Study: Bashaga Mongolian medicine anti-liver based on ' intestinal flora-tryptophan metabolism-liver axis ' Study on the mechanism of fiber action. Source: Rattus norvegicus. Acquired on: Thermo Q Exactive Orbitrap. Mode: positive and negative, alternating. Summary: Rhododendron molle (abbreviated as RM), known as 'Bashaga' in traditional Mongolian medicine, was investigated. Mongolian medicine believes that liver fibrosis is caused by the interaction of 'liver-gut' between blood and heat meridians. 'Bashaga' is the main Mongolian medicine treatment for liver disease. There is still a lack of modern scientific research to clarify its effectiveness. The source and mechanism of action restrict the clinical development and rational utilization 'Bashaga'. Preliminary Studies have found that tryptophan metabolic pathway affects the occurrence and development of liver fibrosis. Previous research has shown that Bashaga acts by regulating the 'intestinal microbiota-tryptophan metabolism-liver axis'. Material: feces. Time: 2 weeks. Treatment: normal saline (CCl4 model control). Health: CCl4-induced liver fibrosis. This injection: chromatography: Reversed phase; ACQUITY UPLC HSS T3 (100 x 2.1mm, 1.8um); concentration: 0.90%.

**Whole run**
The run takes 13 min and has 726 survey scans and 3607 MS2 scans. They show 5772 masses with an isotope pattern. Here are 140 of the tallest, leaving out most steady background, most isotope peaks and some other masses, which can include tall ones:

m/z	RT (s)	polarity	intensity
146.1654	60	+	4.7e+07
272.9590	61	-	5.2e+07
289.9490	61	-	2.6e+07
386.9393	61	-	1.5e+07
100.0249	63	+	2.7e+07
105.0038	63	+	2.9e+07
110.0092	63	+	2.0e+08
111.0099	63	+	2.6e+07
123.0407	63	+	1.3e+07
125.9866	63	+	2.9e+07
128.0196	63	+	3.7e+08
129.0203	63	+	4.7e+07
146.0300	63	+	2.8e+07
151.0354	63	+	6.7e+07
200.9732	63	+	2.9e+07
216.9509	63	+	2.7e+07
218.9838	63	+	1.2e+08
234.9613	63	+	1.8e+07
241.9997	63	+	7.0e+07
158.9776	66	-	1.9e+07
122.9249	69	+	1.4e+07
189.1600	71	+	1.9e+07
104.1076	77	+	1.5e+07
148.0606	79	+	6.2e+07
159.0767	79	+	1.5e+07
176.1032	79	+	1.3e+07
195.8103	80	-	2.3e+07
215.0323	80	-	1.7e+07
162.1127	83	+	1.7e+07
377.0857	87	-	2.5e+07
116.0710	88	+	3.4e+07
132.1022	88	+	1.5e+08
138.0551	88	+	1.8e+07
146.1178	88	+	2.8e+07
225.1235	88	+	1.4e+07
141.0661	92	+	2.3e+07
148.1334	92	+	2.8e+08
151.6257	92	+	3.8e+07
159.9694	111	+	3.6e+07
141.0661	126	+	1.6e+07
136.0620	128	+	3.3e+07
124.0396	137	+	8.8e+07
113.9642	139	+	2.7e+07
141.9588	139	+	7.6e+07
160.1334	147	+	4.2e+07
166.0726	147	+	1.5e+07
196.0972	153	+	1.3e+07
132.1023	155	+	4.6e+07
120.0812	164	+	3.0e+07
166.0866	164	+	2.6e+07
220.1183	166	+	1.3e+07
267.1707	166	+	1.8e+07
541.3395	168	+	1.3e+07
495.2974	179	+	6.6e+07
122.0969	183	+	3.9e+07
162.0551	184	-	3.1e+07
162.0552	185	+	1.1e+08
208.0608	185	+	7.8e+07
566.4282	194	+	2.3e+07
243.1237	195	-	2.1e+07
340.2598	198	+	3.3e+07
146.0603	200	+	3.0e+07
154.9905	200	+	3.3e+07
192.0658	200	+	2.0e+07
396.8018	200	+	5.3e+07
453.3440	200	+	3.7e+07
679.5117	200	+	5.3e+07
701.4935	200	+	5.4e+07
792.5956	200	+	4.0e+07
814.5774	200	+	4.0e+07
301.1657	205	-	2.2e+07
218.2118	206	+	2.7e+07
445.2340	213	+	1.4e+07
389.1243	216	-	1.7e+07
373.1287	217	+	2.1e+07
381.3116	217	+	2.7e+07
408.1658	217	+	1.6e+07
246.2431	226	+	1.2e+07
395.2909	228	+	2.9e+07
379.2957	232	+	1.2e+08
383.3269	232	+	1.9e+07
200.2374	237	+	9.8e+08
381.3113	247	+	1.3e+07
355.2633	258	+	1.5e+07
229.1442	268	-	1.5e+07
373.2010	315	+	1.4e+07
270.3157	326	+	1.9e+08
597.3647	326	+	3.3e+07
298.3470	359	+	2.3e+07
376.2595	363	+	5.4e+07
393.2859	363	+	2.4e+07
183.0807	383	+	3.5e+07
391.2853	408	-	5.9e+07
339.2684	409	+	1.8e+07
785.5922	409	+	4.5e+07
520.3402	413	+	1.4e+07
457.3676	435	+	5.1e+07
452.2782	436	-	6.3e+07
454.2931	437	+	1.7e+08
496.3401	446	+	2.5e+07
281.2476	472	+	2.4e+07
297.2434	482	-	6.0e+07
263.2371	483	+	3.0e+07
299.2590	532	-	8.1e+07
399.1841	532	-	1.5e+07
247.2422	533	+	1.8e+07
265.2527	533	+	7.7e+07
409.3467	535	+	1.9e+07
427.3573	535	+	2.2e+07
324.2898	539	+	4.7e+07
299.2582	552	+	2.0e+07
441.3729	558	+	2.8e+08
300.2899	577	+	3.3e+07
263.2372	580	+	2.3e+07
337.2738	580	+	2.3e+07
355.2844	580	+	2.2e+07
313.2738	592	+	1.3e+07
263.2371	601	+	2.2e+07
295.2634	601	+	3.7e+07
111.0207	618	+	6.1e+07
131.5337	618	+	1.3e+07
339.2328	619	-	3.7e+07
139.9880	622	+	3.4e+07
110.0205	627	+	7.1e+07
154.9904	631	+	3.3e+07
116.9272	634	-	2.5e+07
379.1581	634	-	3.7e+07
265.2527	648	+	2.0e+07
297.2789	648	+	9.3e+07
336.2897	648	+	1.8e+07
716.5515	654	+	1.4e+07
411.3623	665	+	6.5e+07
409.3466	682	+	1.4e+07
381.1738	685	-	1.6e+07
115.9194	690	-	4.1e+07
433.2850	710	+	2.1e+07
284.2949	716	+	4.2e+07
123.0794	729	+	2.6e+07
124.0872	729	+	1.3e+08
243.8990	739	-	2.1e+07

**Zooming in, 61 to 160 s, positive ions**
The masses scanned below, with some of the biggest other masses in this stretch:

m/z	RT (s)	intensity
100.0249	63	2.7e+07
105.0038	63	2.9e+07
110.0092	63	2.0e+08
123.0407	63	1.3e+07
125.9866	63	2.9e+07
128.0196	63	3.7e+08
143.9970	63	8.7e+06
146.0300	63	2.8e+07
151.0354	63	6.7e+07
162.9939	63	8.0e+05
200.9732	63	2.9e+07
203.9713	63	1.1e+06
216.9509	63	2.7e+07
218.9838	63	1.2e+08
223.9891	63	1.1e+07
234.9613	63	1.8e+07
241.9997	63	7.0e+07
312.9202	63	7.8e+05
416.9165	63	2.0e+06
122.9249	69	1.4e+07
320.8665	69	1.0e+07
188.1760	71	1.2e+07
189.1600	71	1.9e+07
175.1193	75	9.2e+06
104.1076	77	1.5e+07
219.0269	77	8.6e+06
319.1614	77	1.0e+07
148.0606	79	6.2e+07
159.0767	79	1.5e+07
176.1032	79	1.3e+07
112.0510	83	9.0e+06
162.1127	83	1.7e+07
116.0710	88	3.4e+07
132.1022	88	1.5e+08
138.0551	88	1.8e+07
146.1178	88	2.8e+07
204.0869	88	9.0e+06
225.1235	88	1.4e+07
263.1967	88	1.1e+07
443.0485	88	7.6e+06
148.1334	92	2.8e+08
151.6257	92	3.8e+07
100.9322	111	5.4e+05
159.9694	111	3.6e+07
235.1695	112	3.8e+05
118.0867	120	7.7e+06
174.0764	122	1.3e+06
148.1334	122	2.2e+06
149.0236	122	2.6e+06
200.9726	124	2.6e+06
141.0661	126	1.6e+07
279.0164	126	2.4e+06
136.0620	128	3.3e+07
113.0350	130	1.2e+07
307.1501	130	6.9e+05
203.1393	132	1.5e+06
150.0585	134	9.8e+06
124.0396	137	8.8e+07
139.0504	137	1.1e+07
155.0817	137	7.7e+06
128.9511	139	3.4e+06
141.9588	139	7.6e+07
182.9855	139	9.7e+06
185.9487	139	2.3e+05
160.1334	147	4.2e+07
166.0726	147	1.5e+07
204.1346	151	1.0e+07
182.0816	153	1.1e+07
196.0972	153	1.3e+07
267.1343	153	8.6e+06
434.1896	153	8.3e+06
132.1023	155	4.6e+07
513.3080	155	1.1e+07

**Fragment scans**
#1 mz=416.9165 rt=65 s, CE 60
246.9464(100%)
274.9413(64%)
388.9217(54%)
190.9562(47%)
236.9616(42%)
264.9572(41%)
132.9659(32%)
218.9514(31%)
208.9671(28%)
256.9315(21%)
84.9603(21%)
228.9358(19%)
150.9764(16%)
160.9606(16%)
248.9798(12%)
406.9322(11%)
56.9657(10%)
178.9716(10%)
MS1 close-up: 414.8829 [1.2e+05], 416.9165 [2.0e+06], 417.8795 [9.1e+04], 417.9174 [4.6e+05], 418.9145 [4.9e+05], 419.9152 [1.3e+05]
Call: Reads as inorganic or metal-containing ion.

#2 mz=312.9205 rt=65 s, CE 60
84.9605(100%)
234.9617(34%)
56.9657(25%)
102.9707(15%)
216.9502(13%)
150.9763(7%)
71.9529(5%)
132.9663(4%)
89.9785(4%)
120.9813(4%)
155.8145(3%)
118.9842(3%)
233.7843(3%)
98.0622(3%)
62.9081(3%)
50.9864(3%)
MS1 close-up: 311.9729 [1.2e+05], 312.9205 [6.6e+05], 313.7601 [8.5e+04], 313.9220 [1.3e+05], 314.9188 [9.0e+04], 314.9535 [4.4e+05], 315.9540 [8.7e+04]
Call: Reads as inorganic or metal-containing ion.

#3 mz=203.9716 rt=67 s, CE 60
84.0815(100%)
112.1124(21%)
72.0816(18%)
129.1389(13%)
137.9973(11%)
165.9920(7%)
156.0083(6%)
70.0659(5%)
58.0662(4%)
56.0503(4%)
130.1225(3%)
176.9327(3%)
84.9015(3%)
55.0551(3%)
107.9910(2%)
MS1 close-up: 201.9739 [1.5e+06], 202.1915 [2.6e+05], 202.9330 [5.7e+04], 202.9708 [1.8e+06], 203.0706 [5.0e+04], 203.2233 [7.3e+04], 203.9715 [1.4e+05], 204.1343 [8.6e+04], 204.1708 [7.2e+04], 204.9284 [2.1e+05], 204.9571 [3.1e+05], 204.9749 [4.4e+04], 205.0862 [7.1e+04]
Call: No confident match or formula. The spectrum may be mixed.

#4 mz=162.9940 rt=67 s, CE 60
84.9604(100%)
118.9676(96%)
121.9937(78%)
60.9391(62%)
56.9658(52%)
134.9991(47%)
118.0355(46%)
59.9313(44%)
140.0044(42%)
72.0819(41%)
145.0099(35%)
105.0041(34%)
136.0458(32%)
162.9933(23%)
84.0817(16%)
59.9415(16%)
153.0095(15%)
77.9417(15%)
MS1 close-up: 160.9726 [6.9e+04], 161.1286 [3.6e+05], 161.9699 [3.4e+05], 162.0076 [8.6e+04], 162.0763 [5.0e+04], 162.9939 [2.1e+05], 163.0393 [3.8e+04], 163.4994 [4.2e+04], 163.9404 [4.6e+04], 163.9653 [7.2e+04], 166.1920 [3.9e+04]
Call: Neutral losses: CO to 134.9991.

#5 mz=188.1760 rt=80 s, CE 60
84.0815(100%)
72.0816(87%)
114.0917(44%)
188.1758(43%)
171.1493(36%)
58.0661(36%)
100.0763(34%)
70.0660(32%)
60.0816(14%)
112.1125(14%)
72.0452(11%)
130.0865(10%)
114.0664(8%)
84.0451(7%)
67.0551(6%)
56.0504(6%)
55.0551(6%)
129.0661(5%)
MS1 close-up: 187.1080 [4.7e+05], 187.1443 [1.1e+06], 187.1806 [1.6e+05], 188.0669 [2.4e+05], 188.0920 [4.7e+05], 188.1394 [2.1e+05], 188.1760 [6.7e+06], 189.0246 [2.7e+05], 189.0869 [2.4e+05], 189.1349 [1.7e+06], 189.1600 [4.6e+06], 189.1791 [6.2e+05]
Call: Likely N1-Acetylspermidine, CC(=O)NCCCNCCCCN (C9H21N3O, [M+H]+). Class: Carboximidic acids and derivatives.
Chance of each structure for C9H21N3O [M+H]+: 0.85 N1-Acetylspermidine, CC(=O)NCCCNCCCCN | 0.15 not listed
Peak formulas, by exact mass: 55.0551 C4H7+ | 56.0504 C3H6N+ | 58.0661 C3H8N+ | 60.0816 C3H10N+ | 67.0551 C5H7+ | 70.0660 C4H8N+ | 72.0452 C3H6NO+ | 72.0816 C4H10N+ from *CCCCN | 84.0451 C4H6NO+ | 84.0815 C5H10N+ | 100.0763 C5H10NO+ from *CCCNC(C)=O | 112.1125 C7H14N+ (loss of C2H8N2O) | 114.0917 C6H12NO+ (loss of C3H10N2) | 171.1493 C9H19N2O+ (loss of NH3) | 188.1758 C9H22N3O+ precursor

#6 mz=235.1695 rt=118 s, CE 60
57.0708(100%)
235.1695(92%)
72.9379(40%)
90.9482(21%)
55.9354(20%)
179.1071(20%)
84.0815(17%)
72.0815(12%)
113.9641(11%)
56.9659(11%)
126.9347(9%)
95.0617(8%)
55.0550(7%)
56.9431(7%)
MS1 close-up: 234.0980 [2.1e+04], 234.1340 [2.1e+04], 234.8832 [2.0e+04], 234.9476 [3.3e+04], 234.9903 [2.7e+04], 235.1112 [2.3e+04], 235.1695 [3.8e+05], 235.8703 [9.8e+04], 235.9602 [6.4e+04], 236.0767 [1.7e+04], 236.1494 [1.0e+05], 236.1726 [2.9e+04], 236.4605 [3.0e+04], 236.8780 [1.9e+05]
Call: Neutral losses: C4H8 to 179.1071. Low-mass fragments fit 84.0815 C5H10N+, 72.0815 C4H10N+, 55.0550 C4H7+.

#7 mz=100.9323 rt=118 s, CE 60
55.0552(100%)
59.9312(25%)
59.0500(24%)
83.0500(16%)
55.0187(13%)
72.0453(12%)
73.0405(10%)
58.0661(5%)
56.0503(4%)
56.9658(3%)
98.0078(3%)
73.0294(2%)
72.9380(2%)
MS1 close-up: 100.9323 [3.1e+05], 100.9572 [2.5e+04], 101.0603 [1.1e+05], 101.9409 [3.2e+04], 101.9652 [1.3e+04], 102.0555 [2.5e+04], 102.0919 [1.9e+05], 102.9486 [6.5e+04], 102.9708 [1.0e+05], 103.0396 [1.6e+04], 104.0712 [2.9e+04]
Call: Unknown.

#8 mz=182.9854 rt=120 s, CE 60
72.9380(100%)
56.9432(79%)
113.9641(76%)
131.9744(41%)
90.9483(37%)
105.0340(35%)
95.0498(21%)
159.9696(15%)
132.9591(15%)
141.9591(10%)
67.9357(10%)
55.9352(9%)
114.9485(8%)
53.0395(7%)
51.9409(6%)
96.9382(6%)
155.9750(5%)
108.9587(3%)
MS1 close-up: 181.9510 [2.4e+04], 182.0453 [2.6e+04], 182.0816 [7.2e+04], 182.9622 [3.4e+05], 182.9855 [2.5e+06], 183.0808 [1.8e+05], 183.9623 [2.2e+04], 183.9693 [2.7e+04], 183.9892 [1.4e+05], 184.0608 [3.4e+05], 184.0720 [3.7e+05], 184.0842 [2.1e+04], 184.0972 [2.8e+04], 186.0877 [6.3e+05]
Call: Reads as inorganic or metal-containing ion.

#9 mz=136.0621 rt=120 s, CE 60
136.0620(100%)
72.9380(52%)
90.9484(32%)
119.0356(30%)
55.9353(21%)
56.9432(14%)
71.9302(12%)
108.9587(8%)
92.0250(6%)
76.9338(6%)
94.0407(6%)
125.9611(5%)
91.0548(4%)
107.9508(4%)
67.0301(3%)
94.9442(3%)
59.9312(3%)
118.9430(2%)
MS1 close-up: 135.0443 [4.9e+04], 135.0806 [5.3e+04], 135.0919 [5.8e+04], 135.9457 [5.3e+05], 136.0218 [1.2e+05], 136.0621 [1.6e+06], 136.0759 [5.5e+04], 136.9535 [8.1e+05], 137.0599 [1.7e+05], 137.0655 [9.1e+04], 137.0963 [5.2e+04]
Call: Ion formula C5H6N5+; adduct and structure open.

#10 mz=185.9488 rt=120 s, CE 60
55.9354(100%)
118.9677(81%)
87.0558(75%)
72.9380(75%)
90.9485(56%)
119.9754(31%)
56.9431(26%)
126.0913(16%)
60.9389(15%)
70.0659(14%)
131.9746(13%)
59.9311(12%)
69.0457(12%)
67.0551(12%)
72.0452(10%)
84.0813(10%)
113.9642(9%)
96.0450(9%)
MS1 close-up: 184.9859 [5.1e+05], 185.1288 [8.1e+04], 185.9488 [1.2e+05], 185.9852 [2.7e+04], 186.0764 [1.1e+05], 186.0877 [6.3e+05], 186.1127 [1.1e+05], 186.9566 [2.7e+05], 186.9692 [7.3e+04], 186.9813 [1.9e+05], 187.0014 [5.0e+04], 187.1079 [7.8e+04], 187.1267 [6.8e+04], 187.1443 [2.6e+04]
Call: Reads as inorganic or metal-containing ion. The spectrum may be mixed.

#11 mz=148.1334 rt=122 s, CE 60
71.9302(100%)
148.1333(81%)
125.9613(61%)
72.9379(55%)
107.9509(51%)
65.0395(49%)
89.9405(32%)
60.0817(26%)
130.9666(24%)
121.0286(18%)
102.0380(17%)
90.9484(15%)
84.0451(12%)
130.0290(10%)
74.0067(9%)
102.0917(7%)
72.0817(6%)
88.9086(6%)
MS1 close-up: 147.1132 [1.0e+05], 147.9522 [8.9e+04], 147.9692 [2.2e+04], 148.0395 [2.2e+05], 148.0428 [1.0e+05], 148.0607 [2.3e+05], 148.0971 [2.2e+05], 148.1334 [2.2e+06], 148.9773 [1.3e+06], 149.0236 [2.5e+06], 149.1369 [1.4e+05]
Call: Ion formula C7H18NO2+; adduct and structure open. A better scan would help confirm this. Much of the strong signal is not assigned to this ion.

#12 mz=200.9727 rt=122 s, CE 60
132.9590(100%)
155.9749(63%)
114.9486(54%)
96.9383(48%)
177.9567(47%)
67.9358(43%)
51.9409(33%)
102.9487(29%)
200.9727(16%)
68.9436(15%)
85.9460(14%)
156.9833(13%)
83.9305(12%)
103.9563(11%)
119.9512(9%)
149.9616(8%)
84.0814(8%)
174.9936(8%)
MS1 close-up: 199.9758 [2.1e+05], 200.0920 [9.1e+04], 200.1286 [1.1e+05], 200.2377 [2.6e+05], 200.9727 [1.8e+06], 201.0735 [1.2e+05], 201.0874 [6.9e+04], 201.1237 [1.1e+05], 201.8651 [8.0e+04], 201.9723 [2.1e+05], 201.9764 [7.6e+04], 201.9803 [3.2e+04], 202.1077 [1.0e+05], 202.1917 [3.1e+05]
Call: Reads as inorganic or metal-containing ion.

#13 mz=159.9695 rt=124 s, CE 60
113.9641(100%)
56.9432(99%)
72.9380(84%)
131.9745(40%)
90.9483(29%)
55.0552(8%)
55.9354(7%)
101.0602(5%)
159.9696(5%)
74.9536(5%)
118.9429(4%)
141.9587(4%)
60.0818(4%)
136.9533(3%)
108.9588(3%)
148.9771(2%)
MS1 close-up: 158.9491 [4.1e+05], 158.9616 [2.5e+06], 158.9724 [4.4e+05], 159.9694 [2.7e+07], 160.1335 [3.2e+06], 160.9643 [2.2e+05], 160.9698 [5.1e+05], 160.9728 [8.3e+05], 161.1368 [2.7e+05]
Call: Reads as inorganic or metal-containing ion.

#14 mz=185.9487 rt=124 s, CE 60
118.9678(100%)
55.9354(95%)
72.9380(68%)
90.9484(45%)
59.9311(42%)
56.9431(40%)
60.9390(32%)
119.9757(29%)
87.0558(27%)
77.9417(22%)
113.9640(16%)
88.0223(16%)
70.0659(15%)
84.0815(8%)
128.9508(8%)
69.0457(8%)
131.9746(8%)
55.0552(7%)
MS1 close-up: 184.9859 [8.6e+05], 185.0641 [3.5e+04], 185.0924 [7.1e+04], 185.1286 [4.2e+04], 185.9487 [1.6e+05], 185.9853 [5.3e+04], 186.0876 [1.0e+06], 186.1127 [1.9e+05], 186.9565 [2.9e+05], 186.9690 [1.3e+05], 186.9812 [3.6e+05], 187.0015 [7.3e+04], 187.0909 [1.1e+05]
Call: Reads as inorganic or metal-containing ion. The spectrum may be mixed.

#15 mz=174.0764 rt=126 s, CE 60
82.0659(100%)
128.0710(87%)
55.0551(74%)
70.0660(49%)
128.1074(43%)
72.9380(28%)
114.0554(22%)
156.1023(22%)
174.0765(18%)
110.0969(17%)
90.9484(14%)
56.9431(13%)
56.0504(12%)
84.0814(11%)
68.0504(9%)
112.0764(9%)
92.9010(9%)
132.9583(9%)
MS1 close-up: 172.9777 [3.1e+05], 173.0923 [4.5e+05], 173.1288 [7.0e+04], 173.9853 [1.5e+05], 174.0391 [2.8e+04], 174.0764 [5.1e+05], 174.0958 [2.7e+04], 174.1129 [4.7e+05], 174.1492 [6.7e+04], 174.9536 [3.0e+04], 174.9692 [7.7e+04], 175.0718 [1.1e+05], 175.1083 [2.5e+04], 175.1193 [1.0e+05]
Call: Ion C7H12NO4+, likely [M+H]+ of C7H11NO4; structure open. Class: Carboxylic acids and derivatives. The spectrum may be mixed.
Peak formulas, by exact mass: 55.0551 C4H7+ | 56.0504 C3H6N+ | 68.0504 C4H6N+ | 70.0660 C4H8N+ | 82.0659 C5H8N+ (loss of C2H4O4) | 84.0814 C5H10N+ (loss of C2H2O4) | 112.0764 C6H10NO+ (loss of CH2O3) | 114.0554 C5H8NO2+ (loss of C2H4O2) | 128.0710 C6H10NO2+ (loss of CH2O2) | 174.0765 C7H12NO4+ precursor

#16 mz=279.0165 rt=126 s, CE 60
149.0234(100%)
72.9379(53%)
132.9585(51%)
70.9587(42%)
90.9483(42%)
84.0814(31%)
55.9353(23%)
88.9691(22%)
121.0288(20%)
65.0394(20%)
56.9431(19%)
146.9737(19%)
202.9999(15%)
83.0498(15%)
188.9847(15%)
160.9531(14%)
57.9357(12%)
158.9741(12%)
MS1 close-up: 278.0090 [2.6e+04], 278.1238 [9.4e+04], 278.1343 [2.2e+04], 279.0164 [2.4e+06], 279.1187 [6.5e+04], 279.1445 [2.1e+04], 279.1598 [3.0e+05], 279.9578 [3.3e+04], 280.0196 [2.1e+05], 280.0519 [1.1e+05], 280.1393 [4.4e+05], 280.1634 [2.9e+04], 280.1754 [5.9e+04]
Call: Reads as inorganic or metal-containing ion.

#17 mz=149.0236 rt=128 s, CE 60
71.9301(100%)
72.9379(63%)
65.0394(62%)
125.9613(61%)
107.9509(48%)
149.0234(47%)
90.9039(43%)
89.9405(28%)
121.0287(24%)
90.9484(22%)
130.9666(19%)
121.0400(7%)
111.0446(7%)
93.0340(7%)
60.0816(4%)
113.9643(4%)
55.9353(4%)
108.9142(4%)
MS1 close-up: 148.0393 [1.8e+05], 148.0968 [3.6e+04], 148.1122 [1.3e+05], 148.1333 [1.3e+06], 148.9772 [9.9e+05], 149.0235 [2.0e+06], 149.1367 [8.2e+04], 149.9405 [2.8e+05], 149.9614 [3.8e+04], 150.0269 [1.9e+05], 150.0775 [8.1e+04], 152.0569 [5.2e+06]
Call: Reads as inorganic or metal-containing ion.

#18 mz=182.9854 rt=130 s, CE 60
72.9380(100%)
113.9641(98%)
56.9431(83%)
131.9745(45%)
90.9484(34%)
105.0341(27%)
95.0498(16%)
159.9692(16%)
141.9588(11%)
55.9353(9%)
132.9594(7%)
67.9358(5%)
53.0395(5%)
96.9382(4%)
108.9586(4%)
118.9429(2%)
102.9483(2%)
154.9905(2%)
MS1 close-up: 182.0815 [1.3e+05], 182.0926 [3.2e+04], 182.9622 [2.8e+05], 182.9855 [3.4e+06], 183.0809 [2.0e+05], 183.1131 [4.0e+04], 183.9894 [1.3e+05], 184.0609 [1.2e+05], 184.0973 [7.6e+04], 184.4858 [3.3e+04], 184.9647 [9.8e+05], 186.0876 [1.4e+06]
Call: Reads as inorganic or metal-containing ion.

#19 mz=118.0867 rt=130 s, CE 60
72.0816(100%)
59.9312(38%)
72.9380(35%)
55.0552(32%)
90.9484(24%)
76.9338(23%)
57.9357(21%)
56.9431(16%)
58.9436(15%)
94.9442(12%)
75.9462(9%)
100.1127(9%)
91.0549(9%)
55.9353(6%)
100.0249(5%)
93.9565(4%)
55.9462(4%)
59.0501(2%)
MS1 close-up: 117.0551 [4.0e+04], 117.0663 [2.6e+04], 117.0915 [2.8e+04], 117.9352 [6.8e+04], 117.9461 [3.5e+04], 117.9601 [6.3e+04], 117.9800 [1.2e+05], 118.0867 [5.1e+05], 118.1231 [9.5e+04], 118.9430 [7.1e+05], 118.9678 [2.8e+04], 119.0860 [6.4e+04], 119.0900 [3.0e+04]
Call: Ion formula C5H12NO2+; adduct and structure open. Much of the strong signal is not assigned to this ion.

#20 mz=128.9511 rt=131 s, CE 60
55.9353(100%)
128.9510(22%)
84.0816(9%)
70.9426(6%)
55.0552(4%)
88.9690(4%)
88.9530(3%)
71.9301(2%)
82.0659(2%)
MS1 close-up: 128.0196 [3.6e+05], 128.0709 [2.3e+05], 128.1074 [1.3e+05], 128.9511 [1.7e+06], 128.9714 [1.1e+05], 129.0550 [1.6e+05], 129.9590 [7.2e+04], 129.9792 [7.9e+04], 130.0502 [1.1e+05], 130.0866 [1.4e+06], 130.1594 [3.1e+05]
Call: Reads as inorganic or metal-containing ion.

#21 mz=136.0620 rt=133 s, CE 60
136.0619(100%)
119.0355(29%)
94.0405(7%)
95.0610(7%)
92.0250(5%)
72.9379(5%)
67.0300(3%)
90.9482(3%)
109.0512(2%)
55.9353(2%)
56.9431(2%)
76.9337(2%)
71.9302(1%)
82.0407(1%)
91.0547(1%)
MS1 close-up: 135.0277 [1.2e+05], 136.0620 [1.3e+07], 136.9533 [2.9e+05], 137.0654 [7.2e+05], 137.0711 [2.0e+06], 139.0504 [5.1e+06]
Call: Ion formula C5H6N5+; adduct and structure open. Class: Imidazopyrimidines.
Peak formulas, by exact mass: 67.0300 C3H3N2+ (loss of C2H3N3) | 82.0407 C3H4N3+ (loss of C2H2N2) | 92.0250 C4H2N3+ (loss of CH4N2) | 94.0405 C4H4N3+ (loss of CH2N2) | 109.0512 C4H5N4+ (loss of HCN) | 119.0355 C5H3N4+ (loss of NH3) | 136.0619 C5H6N5+ precursor

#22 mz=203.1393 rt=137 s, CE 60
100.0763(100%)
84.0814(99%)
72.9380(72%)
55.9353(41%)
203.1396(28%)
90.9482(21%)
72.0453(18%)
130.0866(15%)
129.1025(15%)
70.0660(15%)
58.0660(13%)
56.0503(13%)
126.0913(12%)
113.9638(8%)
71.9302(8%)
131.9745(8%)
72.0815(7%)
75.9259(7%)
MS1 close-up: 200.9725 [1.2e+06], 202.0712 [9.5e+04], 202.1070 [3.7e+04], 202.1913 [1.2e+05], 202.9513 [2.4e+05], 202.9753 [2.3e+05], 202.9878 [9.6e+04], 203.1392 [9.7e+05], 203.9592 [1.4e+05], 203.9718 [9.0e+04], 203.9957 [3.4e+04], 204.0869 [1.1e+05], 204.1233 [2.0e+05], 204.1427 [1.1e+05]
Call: Best ion formula, uncertain: C9H19N2O3+.
Peak formulas, by exact mass: 56.0503 C3H6N+ | 58.0660 C3H8N+ | 70.0660 C4H8N+ | 72.0453 C3H6NO+ | 72.0815 C4H10N+ | 84.0814 C5H10N+ | 100.0763 C5H10NO+ | 126.0913 C7H12NO+ (loss of C2H7NO2) | 129.1025 C6H13N2O+ (loss of C3H6O2) | 130.0866 C6H12NO2+ (loss of C3H7NO) | 203.1396 C9H19N2O3+ precursor

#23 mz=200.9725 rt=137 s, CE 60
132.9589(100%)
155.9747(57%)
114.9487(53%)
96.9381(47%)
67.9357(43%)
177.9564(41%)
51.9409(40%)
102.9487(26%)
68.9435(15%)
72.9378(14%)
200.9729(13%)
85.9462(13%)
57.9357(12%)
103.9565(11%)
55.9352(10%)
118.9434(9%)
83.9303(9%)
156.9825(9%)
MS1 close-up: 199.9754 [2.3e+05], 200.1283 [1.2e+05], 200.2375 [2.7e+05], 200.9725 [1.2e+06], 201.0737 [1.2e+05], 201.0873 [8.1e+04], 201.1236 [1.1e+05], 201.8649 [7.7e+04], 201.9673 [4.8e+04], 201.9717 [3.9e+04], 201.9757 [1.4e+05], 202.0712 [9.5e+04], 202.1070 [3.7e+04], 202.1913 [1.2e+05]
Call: Reads as inorganic or metal-containing ion.

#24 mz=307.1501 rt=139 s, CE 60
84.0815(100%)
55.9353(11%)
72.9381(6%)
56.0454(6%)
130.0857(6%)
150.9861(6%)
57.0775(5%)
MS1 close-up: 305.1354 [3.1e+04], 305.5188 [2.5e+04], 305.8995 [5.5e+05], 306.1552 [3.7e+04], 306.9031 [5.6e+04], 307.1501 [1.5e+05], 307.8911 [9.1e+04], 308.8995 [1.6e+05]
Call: Ion C12H23N2O7+, likely [M+H]+ of C12H22N2O7; structure open. Class: Carboxylic acids and derivatives. A better scan would help confirm this.
Peak formulas, by exact mass: 84.0815 C5H10N+

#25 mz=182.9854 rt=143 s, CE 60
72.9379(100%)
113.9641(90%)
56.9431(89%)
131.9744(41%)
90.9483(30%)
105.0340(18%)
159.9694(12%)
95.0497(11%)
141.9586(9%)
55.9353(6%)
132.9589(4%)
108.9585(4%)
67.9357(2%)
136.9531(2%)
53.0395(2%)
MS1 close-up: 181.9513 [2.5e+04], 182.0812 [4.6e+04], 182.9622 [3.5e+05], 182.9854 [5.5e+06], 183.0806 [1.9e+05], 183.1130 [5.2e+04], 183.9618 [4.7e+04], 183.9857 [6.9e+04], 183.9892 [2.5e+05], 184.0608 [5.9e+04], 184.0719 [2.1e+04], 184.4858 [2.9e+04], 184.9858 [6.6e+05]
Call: Reads as inorganic or metal-containing ion.

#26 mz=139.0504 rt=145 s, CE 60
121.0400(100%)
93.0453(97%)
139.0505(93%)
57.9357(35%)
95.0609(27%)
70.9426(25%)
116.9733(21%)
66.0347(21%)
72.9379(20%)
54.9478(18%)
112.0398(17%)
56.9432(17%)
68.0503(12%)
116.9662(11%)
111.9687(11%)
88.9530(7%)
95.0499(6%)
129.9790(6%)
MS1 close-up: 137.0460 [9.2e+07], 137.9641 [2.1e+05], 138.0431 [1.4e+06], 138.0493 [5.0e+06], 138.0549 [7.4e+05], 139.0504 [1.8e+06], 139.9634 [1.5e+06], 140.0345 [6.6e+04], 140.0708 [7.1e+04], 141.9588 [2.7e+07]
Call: [M+H]+ of C6H6N2O2; best candidate, uncertain: Urocanic acid, O=C(O)C=Cc1cnc[nH]1. Class: Azoles.
Chance of each structure for C6H6N2O2 [M+H]+: 0.53 Urocanic acid, O=C(O)C=Cc1cnc[nH]1 | 0.28 2-(2H-pyrimidin-5-ylidene)acetic acid, O=C(O)C=C1C=NCN=C1 | 0.07 2-(1H-pyrimidin-6-ylidene)acetic acid, O=C(O)C=C1C=CN=CN1 | 0.12 not listed
Peak formulas, by exact mass: 66.0347 C4H4N+ (loss of C2H3NO2) | 68.0503 C4H6N+ (loss of C2HNO2) | 93.0453 C5H5N2+ (loss of CH2O2) | 95.0609 C5H7N2+ (loss of CO2) | 112.0398 C5H6NO2+ (loss of HCN) | 121.0400 C6H5N2O+ (loss of H2O) | 139.0505 C6H7N2O2+ precursor

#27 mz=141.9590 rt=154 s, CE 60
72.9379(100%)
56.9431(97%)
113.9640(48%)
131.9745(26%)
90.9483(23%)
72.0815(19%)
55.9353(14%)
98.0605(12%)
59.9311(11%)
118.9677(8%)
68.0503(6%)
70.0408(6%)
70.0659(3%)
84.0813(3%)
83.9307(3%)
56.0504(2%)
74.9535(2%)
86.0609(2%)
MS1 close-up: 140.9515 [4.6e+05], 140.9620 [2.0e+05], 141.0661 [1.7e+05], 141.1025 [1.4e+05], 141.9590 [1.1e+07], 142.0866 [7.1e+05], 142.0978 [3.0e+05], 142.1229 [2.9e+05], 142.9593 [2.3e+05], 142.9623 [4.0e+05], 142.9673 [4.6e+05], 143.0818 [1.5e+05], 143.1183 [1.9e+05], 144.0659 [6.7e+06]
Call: Reads as inorganic or metal-containing ion.

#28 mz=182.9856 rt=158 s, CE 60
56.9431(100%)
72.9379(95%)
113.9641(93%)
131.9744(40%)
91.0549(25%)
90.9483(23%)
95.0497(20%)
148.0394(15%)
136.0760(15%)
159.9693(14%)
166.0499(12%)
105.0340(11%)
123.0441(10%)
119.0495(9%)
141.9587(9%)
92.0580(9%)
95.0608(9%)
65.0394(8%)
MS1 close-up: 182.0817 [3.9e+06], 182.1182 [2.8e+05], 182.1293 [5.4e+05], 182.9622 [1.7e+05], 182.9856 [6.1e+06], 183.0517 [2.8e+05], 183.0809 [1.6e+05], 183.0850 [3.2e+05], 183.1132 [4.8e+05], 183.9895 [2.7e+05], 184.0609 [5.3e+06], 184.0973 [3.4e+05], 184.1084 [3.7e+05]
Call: Reads as inorganic or metal-containing ion.

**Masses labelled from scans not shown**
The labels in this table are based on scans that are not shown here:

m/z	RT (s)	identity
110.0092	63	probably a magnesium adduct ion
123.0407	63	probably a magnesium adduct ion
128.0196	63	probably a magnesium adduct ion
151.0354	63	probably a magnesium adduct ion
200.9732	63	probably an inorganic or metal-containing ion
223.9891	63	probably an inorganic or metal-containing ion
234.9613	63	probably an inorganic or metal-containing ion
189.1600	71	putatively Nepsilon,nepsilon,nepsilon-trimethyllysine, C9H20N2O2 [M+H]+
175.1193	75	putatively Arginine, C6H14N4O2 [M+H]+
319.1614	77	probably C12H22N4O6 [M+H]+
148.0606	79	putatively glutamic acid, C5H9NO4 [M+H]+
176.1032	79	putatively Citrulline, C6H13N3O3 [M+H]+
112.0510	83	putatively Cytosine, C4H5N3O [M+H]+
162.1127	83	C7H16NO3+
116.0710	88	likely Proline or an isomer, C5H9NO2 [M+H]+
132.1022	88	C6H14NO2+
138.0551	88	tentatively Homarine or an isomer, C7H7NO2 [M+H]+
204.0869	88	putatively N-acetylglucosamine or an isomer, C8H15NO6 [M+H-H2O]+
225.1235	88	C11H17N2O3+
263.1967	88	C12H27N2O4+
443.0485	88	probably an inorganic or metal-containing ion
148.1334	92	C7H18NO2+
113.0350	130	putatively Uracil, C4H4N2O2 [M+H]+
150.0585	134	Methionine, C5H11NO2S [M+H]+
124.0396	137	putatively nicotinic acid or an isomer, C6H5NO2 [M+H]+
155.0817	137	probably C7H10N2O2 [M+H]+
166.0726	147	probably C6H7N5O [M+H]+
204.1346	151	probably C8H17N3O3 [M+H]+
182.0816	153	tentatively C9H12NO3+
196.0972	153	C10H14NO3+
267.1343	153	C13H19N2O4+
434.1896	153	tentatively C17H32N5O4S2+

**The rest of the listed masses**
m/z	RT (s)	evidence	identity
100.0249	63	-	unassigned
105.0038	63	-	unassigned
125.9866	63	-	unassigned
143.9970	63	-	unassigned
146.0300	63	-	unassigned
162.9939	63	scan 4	unassigned
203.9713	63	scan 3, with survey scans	probably an isotope peak of 200.9732
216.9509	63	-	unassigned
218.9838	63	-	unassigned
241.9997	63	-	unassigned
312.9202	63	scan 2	probably an inorganic or metal-containing ion
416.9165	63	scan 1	probably an inorganic or metal-containing ion
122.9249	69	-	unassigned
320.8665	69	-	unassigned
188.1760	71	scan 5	likely N1-Acetylspermidine, C9H21N3O [M+H]+
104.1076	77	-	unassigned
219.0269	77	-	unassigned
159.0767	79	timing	probably [M+H-NH3]+ of the molecule that gives 176.1032 (putatively Citrulline)
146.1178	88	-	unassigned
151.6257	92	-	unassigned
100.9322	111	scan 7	unassigned
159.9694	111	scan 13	probably an inorganic or metal-containing ion
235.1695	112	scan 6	unassigned
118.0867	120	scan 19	probably C5H12NO2+ (the spectrum may be mixed)
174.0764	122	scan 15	probably C7H11NO4 [M+H]+ (the spectrum may be mixed)
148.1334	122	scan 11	probably C7H18NO2+ (the spectrum may be mixed)
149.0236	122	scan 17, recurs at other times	probably an inorganic or metal-containing ion (perhaps background, or a peak's tail)
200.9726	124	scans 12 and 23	probably an inorganic or metal-containing ion
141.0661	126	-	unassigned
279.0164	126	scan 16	probably an inorganic or metal-containing ion
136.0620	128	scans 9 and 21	probably C5H6N5+
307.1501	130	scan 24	probably C12H22N2O7 [M+H]+
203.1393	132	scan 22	tentatively C9H19N2O3+
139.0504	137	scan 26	tentatively Urocanic acid, C6H6N2O2 [M+H]+
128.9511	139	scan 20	probably an inorganic or metal-containing ion
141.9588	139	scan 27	probably an inorganic or metal-containing ion
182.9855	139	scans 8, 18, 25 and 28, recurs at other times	probably an inorganic or metal-containing ion (perhaps background, or a peak's tail)
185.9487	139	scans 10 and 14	probably an inorganic or metal-containing ion
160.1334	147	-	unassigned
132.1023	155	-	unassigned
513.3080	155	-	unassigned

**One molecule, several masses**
- At 79 s, 2 masses probably come from one molecule, putatively Citrulline (C6H13N3O3): 176.1032 [M+H]+ and 159.0767 [M+H-NH3]+.